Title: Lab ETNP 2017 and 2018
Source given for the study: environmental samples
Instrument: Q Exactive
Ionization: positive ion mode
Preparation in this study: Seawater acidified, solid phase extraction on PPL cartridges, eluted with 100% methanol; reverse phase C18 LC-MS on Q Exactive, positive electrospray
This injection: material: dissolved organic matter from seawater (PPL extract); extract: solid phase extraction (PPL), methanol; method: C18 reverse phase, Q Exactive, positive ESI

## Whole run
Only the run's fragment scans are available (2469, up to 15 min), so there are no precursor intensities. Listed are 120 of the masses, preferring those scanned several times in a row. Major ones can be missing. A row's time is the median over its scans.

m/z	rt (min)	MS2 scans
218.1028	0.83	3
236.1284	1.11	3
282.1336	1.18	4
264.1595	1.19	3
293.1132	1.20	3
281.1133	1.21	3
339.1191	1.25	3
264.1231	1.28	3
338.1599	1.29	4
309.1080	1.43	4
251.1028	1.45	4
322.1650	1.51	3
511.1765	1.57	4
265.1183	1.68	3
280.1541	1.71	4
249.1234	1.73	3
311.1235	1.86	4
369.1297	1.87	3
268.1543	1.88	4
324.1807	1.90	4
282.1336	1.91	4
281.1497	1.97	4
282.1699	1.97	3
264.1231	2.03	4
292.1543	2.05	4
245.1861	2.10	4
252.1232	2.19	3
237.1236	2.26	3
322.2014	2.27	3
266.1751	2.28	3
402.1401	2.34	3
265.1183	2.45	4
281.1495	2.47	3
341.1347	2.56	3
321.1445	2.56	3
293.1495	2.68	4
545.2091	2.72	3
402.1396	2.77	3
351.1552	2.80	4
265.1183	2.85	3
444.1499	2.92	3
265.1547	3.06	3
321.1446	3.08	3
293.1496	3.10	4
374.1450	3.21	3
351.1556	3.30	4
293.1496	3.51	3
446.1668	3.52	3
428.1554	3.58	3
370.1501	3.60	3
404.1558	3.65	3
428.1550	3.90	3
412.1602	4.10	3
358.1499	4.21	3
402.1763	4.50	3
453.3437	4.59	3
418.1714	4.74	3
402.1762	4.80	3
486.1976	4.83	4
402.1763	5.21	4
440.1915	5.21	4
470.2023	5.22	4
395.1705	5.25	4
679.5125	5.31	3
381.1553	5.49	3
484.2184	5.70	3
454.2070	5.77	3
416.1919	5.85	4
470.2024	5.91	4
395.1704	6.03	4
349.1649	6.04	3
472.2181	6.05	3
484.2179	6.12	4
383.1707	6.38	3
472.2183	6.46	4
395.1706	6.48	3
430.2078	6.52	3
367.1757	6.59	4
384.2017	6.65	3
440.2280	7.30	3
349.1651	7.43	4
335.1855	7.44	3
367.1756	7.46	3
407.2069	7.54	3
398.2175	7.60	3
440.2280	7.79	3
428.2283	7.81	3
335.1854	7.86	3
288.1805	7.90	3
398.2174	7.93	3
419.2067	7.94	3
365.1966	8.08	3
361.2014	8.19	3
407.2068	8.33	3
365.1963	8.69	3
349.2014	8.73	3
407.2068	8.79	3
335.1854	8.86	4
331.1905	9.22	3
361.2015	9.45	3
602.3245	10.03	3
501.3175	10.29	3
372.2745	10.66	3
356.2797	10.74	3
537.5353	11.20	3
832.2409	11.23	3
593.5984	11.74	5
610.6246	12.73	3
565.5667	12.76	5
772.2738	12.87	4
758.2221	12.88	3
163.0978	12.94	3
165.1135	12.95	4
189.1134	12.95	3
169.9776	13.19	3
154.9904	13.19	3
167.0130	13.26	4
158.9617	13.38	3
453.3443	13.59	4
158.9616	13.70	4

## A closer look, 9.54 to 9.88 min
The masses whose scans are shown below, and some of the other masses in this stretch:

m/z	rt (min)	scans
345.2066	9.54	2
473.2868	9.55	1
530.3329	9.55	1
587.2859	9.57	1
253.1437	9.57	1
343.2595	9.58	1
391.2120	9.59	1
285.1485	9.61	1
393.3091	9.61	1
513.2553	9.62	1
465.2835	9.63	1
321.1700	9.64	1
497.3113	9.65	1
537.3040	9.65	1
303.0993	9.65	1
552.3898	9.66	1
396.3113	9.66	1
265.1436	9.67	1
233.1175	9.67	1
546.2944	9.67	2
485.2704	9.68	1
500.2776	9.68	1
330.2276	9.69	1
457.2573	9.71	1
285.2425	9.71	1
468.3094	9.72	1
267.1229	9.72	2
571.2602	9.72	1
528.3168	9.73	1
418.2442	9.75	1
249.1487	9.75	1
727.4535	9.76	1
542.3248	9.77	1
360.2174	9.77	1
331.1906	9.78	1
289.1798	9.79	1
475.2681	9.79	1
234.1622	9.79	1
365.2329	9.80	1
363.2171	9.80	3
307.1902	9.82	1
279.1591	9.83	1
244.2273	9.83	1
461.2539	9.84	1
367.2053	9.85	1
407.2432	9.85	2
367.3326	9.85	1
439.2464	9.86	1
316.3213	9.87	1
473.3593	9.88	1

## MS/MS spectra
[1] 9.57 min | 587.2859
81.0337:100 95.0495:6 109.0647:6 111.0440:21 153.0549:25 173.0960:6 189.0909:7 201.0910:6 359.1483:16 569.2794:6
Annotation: Composition C32H43O10+; not identified further. Confidence 0.99.
Peaks:
  359.1483: C20H23O6+
  201.0910: C13H13O2+
  189.0909: C12H13O2+
  173.0960: C12H13O+
  153.0549: C8H9O3+
  111.0440: C6H7O2+
  109.0647: C7H9O+
  95.0495: C6H7O+
  81.0337: C5H5O+

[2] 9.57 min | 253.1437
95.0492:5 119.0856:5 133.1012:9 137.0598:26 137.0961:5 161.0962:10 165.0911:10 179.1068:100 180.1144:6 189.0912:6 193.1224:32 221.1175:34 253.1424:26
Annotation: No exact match. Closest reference: Methyl jasmonate, CCC=CCC1C(=O)CCC1CC(=O)OC ([M+H-H2O]+ 207.1380), shifted by +46.0055 (+CH2O2). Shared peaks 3, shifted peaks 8. That gives C14H21O4+. The formula is firmer than the structure.
Peaks:
  253.1424: C14H21O4+ precursor
  221.1175: C13H17O3+ loss of CH4O
  193.1224: C12H17O2+ loss of C2H4O2
  179.1068: C11H15O2+ loss of C3H6O2
  165.0911: C10H13O2+ loss of C4H8O2
  137.0598: C8H9O2+
  133.1012: C10H13+
  119.0856: C9H11+

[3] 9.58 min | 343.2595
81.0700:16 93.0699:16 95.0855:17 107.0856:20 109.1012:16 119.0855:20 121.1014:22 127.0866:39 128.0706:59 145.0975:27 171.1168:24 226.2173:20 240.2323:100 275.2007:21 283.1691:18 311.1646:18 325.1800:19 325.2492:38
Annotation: Best ion formula, uncertain: C18H35N2O4+. Confidence 0.89.
Peaks:
  325.2492: C18H33N2O3+ loss of H2O
  240.2323: C15H30NO+
  226.2173: C14H28NO+
  171.1168: C13H15+
  145.0975: C6H13N2O2+
  128.0706: C6H10NO2+
  127.0866: C6H11N2O+
  121.1014: C9H13+
  119.0855: C9H11+
  109.1012: C8H13+
  107.0856: C8H11+
  95.0855: C7H11+
  93.0699: C7H9+
  81.0700: C6H9+

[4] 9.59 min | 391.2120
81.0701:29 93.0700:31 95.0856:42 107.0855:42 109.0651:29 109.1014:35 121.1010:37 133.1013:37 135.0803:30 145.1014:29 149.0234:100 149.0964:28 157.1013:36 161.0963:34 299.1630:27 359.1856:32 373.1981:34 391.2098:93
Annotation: Composition C22H31O6+; not identified further. Confidence 1.00.
Peaks:
  391.2098: C22H31O6+ precursor
  359.1856: C21H27O5+ loss of CH4O
  161.0963: C11H13O+
  157.1013: C12H13+
  149.0964: C10H13O+
  149.0234: C8H5O3+
  145.1014: C11H13+
  135.0803: C9H11O+
  133.1013: C10H13+
  121.1010: C9H13+
  109.1014: C8H13+
  109.0651: C7H9O+
  107.0855: C8H11+
  95.0856: C7H11+
  93.0700: C7H9+
  81.0701: C6H9+

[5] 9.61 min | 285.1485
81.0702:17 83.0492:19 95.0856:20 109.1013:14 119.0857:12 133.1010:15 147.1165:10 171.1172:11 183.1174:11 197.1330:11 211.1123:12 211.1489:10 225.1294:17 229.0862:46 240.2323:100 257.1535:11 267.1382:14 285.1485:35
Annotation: Composition C18H21O3+; not identified further. Confidence 0.99.
Peaks:
  285.1485: C18H21O3+ precursor
  267.1382: C18H19O2+ loss of H2O
  257.1535: C17H21O2+ loss of CO
  229.0862: C14H13O3+ loss of C4H8
  211.1489: C16H19+ loss of C2H2O3
  211.1123: C15H15O+ loss of C3H6O2
  197.1330: C15H17+ loss of C3H4O3
  183.1174: C14H15+
  171.1172: C13H15+
  147.1165: C11H15+
  133.1010: C10H13+
  119.0857: C9H11+
  109.1013: C8H13+
  95.0856: C7H11+
  83.0492: C5H7O+
  81.0702: C6H9+

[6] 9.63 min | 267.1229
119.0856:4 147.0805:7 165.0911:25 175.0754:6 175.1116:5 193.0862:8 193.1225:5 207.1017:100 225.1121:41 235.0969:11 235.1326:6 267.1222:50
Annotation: Composition C14H19O5+; not identified further. Confidence 1.00.
Peaks:
  267.1222: C14H19O5+ precursor
  235.0969: C13H15O4+ loss of CH4O
  225.1121: C12H17O4+ loss of C2H2O
  207.1017: C12H15O3+ loss of C2H4O2
  193.1225: C12H17O2+ loss of C2H2O3
  193.0862: C11H13O3+ loss of C3H6O2
  175.1116: C12H15O+ loss of C2H4O4
  175.0754: C11H11O2+ loss of C3H8O3
  165.0911: C10H13O2+
  147.0805: C10H11O+
  119.0856: C9H11+

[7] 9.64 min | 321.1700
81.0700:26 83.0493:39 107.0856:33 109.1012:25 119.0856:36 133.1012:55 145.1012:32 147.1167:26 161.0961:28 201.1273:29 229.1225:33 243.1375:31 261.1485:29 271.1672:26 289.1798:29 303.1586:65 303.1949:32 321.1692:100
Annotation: C18H25O5+; most likely C18H24O5 as [M+H]+. No structure assigned. Confidence 0.85.
Peaks:
  321.1692: C18H25O5+ precursor
  303.1586: C18H23O4+ loss of H2O
  261.1485: C16H21O3+ loss of C2H4O2
  243.1375: C16H19O2+ loss of C2H6O3
  229.1225: C15H17O2+ loss of C3H8O3
  201.1273: C14H17O+
  161.0961: C11H13O+
  147.1167: C11H15+
  145.1012: C11H13+
  133.1012: C10H13+
  119.0856: C9H11+
  109.1012: C8H13+
  107.0856: C8H11+
  83.0493: C5H7O+
  81.0700: C6H9+

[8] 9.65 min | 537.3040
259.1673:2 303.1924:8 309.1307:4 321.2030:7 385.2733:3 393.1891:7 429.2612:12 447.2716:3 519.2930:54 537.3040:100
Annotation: C27H46NaO9+; most likely C27H46O9 as [M+Na]+. No structure assigned. Confidence 0.98.
Peaks:
  537.3040: C27H46NaO9+ precursor
  519.2930: C27H44NaO8+ loss of H2O
  447.2716: C24H40NaO6+ loss of C3H6O3
  429.2612: C24H38NaO5+
  393.1891: C19H30NaO7+
  385.2733: C25H37O3+
  321.2030: C17H30NaO4+
  309.1307: C14H22NaO6+
  303.1924: C17H28NaO3+
  259.1673: C15H24NaO2+

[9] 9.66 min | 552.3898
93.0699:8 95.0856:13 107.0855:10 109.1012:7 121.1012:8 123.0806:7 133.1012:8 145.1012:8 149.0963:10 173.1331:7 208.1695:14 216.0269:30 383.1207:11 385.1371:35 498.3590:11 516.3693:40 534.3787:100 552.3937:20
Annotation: Composition C31H54NO7+; not identified further. Confidence 1.00.
Peaks:
  552.3937: C31H54NO7+ precursor
  534.3787: C31H52NO6+ loss of H2O
  516.3693: C31H50NO5+ loss of 2 H2O
  498.3590: C31H48NO4+ loss of 3 H2O
  216.0269: C8H8O7+•
  208.1695: C13H22NO+
  173.1331: C13H17+
  149.0963: C10H13O+
  145.1012: C11H13+
  133.1012: C10H13+
  123.0806: C8H11O+
  121.1012: C9H13+
  109.1012: C8H13+
  107.0855: C8H11+
  95.0856: C7H11+
  93.0699: C7H9+

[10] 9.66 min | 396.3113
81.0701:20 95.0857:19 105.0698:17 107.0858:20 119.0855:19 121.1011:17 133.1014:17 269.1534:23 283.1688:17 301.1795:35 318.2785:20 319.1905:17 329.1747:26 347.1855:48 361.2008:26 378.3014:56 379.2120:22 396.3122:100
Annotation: Composition C23H42NO4+; not identified further. Confidence 0.97.
Peaks:
  396.3122: C23H42NO4+ precursor
  378.3014: C23H40NO3+ loss of H2O
  318.2785: C21H36NO+ loss of C2H6O3
  133.1014: C10H13+
  121.1011: C9H13+
  119.0855: C9H11+
  107.0858: C8H11+
  105.0698: C8H9+
  95.0857: C7H11+
  81.0701: C6H9+

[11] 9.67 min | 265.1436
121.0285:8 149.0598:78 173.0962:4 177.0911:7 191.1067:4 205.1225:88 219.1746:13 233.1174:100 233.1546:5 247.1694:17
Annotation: Composition C15H21O4+; not identified further. Confidence 1.00. Class: Organooxygen compounds.
Peaks:
  233.1174: C14H17O3+ loss of CH4O
  205.1225: C13H17O2+ loss of C2H4O2
  191.1067: C12H15O2+ loss of C3H6O2
  177.0911: C11H13O2+ loss of C4H8O2
  173.0962: C12H13O+ loss of C3H8O3
  149.0598: C9H9O2+
  121.0285: C7H5O2+

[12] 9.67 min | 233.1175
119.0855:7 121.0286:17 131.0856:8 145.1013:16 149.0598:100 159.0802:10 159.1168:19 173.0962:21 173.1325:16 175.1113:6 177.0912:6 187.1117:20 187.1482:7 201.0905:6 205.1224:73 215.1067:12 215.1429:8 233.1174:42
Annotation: Composition C14H17O3+; not identified further. Confidence 1.00. Class: Organooxygen compounds.
Peaks:
  233.1174: C14H17O3+ precursor
  215.1067: C14H15O2+ loss of H2O
  205.1224: C13H17O2+ loss of CO
  201.0905: C13H13O2+ loss of CH4O
  187.1117: C13H15O+ loss of CH2O2
  177.0912: C11H13O2+ loss of C3H4O
  175.1113: C12H15O+ loss of C2H2O2
  173.0962: C12H13O+ loss of C2H4O2
  159.1168: C12H15+ loss of C2H2O3
  159.0802: C11H11O+ loss of C3H6O2
  149.0598: C9H9O2+ loss of C5H8O
  145.1013: C11H13+ loss of C3H4O3
  131.0856: C10H11+
  121.0286: C7H5O2+
  119.0855: C9H11+

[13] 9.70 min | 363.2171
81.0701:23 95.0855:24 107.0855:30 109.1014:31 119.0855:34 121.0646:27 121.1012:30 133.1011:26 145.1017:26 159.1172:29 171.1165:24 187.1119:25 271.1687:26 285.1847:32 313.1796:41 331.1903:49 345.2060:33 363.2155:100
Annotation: Composition C21H31O5+; not identified further. Confidence 1.00.
Peaks:
  363.2155: C21H31O5+ precursor
  345.2060: C21H29O4+ loss of H2O
  331.1903: C20H27O4+ loss of CH4O
  313.1796: C20H25O3+
  285.1847: C19H25O2+ loss of C2H6O3
  271.1687: C18H23O2+ loss of C3H8O3
  187.1119: C13H15O+
  171.1165: C13H15+
  159.1172: C12H15+
  145.1017: C11H13+
  133.1011: C10H13+
  121.1012: C9H13+
  121.0646: C8H9O+
  119.0855: C9H11+
  109.1014: C8H13+
  107.0855: C8H11+
  95.0855: C7H11+
  81.0701: C6H9+
Structure candidates for C21H30O5 [M+H]+, most likely first:
  C=C1C2CCC3C(C2)(C(=O)OC2CCC(C)(C)C4C(OC)OCC243)C1O: 0.06
  COC1C=C(CCC2(C)C(C)CCC3(C)C(C(=O)O)=CCCC32)C(=O)O1: 0.05
  ludongnin G, COC1OCC2(C)CCCC3(COC(=O)C45CC(CCC43)C(C)C5=O)C12: 0.04
  not listed: 0.85

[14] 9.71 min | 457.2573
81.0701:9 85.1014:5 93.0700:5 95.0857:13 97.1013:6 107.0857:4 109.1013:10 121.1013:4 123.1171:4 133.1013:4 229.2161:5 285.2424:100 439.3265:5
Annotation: Probably LPG 14:0, C20H41O9P, as [M+H]+. Confidence 0.84.
Peaks:
  285.2424: C17H33O3+
  229.2161: C14H29O2+
  133.1013: C10H13+
  123.1171: C9H15+
  121.1013: C9H13+
  109.1013: C8H13+
  107.0857: C8H11+
  97.1013: C7H13+
  95.0857: C7H11+
  93.0700: C7H9+
  85.1014: C6H13+
  81.0701: C6H9+

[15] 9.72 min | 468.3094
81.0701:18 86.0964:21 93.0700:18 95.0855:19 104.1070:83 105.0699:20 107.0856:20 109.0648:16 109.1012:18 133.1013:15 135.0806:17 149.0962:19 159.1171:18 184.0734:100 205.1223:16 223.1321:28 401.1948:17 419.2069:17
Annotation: Level 3: LPC 14:0 | C22H46NO7P | [M+H]+. The spectrum gives chain length, not branching or attachment site.
Peaks:
  223.1321: C13H19O3+
  205.1223: C13H17O2+
  184.0734: C5H15NO4P+
  159.1171: C12H15+
  149.0962: C10H13O+
  135.0806: C9H11O+
  133.1013: C10H13+
  109.1012: C8H13+
  109.0648: C7H9O+
  107.0856: C8H11+
  105.0699: C8H9+
  104.1070: C5H14NO+
  95.0855: C7H11+
  93.0700: C7H9+
  86.0964: C5H12N+
  81.0701: C6H9+

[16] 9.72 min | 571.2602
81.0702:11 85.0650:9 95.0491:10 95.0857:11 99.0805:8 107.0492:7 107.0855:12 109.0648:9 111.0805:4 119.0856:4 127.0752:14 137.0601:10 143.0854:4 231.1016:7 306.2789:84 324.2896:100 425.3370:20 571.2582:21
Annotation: Low-mass fragments fit 137.0601 C8H9O2+, 127.0752 C7H11O2+, 109.0648 C7H9O+, 107.0855 C8H11+, 107.0492 C7H7O+, 99.0805 C6H11O+, 95.0857 C7H11+, 95.0491 C6H7O+, 85.0650 C5H9O+, 81.0702 C6H9+.

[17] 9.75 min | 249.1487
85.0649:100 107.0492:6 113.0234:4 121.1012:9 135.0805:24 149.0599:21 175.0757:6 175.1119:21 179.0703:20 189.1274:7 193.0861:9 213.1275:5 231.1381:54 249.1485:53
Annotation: C15H21O3+; most likely C15H20O3 as [M+H]+. No structure assigned. Confidence 0.90.
Peaks:
  249.1485: C15H21O3+ precursor
  231.1381: C15H19O2+ loss of H2O
  213.1275: C15H17O+ loss of 2 H2O
  193.0861: C11H13O3+ loss of C4H8
  189.1274: C13H17O+ loss of C2H4O2
  179.0703: C10H11O3+ loss of C5H10
  175.1119: C12H15O+ loss of C3H6O2
  175.0757: C11H11O2+ loss of C4H10O
  149.0599: C9H9O2+
  135.0805: C9H11O+
  121.1012: C9H13+
  113.0234: C5H5O3+
  107.0492: C7H7O+
  85.0649: C5H9O+

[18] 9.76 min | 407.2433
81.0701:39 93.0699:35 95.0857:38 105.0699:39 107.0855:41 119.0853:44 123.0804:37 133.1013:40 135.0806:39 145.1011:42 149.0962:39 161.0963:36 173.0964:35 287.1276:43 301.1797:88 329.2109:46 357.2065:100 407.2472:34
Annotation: C23H35O6+; most likely C23H34O6 as [M+H]+. No structure assigned. Confidence 0.86.
Peaks:
  407.2472: C23H35O6+ precursor
  357.2065: C22H29O4+
  329.2109: C21H29O3+ loss of C2H6O3
  301.1797: C19H25O3+
  173.0964: C12H13O+
  161.0963: C11H13O+
  149.0962: C10H13O+
  145.1011: C11H13+
  135.0806: C9H11O+
  133.1013: C10H13+
  123.0804: C8H11O+
  119.0853: C9H11+
  107.0855: C8H11+
  105.0699: C8H9+
  95.0857: C7H11+
  93.0699: C7H9+
  81.0701: C6H9+

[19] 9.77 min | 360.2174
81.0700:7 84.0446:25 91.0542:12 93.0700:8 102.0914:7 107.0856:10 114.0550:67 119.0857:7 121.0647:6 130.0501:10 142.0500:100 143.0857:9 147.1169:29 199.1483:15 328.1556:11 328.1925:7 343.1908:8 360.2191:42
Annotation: Composition C21H30NO4+; not identified further. Confidence 0.95.
Peaks:
  360.2191: C21H30NO4+ precursor
  343.1908: C21H27O4+ loss of NH3
  199.1483: C15H19+
  147.1169: C11H15+
  143.0857: C11H11+
  142.0500: C6H8NO3+
  130.0501: C5H8NO3+
  121.0647: C8H9O+
  119.0857: C9H11+
  114.0550: C5H8NO2+
  107.0856: C8H11+
  102.0914: C5H12NO+
  93.0700: C7H9+
  91.0542: C7H7+
  84.0446: C4H6NO+
  81.0700: C6H9+

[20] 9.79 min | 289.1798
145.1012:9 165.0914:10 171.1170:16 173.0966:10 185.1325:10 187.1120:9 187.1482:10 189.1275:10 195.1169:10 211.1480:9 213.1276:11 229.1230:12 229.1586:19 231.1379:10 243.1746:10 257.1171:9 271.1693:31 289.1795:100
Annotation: Composition C18H25O3+; not identified further. Confidence 0.99.
Peaks:
  289.1795: C18H25O3+ precursor
  271.1693: C18H23O2+ loss of H2O
  243.1746: C17H23O+ loss of CH2O2
  231.1379: C15H19O2+ loss of C3H6O
  229.1586: C16H21O+ loss of C2H4O2
  229.1230: C15H17O2+ loss of C3H8O
  213.1276: C15H17O+ loss of C3H8O2
  211.1480: C16H19+ loss of C2H6O3
  195.1169: C15H15+
  189.1275: C13H17O+
  187.1482: C14H19+
  187.1120: C13H15O+
  185.1325: C14H17+
  173.0966: C12H13O+
  171.1170: C13H15+
  165.0914: C10H13O2+
  145.1012: C11H13+

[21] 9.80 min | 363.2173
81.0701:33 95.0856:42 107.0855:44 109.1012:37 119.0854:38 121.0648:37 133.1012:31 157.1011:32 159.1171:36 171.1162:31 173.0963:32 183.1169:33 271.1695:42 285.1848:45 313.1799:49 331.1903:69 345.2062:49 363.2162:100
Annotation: Composition C21H31O5+; not identified further. Confidence 1.00.
Peaks:
  363.2162: C21H31O5+ precursor
  345.2062: C21H29O4+ loss of H2O
  331.1903: C20H27O4+ loss of CH4O
  313.1799: C20H25O3+
  285.1848: C19H25O2+ loss of C2H6O3
  271.1695: C18H23O2+ loss of C3H8O3
  183.1169: C14H15+
  173.0963: C12H13O+
  171.1162: C13H15+
  159.1171: C12H15+
  157.1011: C12H13+
  133.1012: C10H13+
  121.0648: C8H9O+
  119.0854: C9H11+
  109.1012: C8H13+
  107.0855: C8H11+
  95.0856: C7H11+
  81.0701: C6H9+

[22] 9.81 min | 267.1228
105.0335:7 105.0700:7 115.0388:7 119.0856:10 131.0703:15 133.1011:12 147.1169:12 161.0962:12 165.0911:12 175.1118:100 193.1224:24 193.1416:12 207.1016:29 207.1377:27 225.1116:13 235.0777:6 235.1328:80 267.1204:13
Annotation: Composition C14H19O5+; not identified further. Confidence 0.99.
Peaks:
  267.1204: C14H19O5+ precursor
  225.1116: C12H17O4+ loss of C2H2O
  207.1016: C12H15O3+ loss of C2H4O2
  193.1224: C12H17O2+ loss of C2H2O3
  175.1118: C12H15O+ loss of C2H4O4
  165.0911: C10H13O2+
  161.0962: C11H13O+
  147.1169: C11H15+
  133.1011: C10H13+
  131.0703: C6H11O3+
  119.0856: C9H11+
  115.0388: C5H7O3+
  105.0700: C8H9+
  105.0335: C7H5O+

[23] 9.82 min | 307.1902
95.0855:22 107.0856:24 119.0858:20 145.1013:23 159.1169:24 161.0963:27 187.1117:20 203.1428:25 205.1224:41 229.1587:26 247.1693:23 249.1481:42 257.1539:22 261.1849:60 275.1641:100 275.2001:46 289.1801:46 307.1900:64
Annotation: Composition C18H27O4+; not identified further. Confidence 0.99.
Peaks:
  307.1900: C18H27O4+ precursor
  289.1801: C18H25O3+ loss of H2O
  275.1641: C17H23O3+ loss of CH4O
  261.1849: C17H25O2+ loss of CH2O2
  257.1539: C17H21O2+
  249.1481: C15H21O3+ loss of C3H6O
  247.1693: C16H23O2+ loss of C2H4O2
  229.1587: C16H21O+ loss of C2H6O3
  205.1224: C13H17O2+
  203.1428: C14H19O+
  187.1117: C13H15O+
  161.0963: C11H13O+
  159.1169: C12H15+
  145.1013: C11H13+
  119.0858: C9H11+
  107.0856: C8H11+
  95.0855: C7H11+

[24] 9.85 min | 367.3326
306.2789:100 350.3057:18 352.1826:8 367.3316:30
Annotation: C22H43N2O2+; most likely C22H42N2O2 as [M+H]+. No structure assigned. Confidence 0.96. Class: Carboximidic acids and derivatives.
Peaks:
  367.3316: C22H43N2O2+ precursor
  350.3057: C22H40NO2+ loss of NH3
  306.2789: C20H36NO+ loss of C2H7NO
Structure candidates for C22H42N2O2 [M+H]+, most likely first:
  N-[2-(2-hydroxyethylamino)ethyl]octadeca-9,12-dienamide, CCCCCC=CCC=CCCCCCCCC(=O)NCCNCCO: 0.50
  not listed: 0.50

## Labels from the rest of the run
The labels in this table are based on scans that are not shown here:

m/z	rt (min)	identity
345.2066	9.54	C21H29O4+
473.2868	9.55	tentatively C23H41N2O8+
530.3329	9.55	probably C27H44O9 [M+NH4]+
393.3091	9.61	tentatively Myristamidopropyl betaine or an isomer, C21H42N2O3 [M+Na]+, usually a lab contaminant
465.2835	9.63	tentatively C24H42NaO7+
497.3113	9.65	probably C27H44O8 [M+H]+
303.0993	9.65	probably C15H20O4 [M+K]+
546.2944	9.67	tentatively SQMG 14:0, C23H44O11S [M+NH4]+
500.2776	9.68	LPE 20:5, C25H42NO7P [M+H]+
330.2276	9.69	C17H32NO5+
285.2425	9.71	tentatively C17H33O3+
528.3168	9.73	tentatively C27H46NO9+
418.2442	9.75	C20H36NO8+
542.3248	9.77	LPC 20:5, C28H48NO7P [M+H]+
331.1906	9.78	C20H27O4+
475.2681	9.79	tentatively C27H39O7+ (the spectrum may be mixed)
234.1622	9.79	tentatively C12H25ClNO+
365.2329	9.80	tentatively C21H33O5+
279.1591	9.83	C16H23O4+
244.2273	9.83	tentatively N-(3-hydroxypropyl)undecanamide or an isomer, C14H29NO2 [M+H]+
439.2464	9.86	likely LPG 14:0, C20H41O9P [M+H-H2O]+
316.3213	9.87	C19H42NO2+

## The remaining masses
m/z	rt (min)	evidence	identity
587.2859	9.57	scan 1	C32H43O10+
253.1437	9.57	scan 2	C14H21O4+
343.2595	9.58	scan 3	tentatively C18H35N2O4+
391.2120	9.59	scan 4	C22H31O6+
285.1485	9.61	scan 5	C18H21O3+
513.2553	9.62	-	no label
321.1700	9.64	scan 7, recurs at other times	probably C18H24O5 [M+H]+ (perhaps background, or a peak's tail)
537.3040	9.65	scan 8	probably C27H46O9 [M+Na]+
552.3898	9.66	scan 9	C31H54NO7+
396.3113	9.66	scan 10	C23H42NO4+
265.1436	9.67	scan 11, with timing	probably [M+H]+ of the molecule that gives 303.0993 (C15H20O4)
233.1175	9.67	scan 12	C14H17O3+
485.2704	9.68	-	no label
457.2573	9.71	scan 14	likely LPG 14:0, C20H41O9P [M+H]+
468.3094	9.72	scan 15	LPC 14:0, C22H46NO7P [M+H]+
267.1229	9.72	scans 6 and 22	C14H19O5+
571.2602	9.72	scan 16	no label
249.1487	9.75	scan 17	probably C15H20O3 [M+H]+
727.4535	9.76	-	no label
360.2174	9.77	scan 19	C21H30NO4+
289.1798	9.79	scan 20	C18H25O3+
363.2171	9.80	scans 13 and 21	C21H31O5+
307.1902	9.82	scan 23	C18H27O4+
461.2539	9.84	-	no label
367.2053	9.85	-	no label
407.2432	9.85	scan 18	probably C23H34O6 [M+H]+
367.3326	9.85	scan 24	probably C22H42N2O2 [M+H]+
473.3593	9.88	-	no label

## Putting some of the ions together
- At 9.65 min, 2 masses probably come from one molecule, C15H20O4: 303.0993 [M+K]+ and 265.1436 [M+H]+.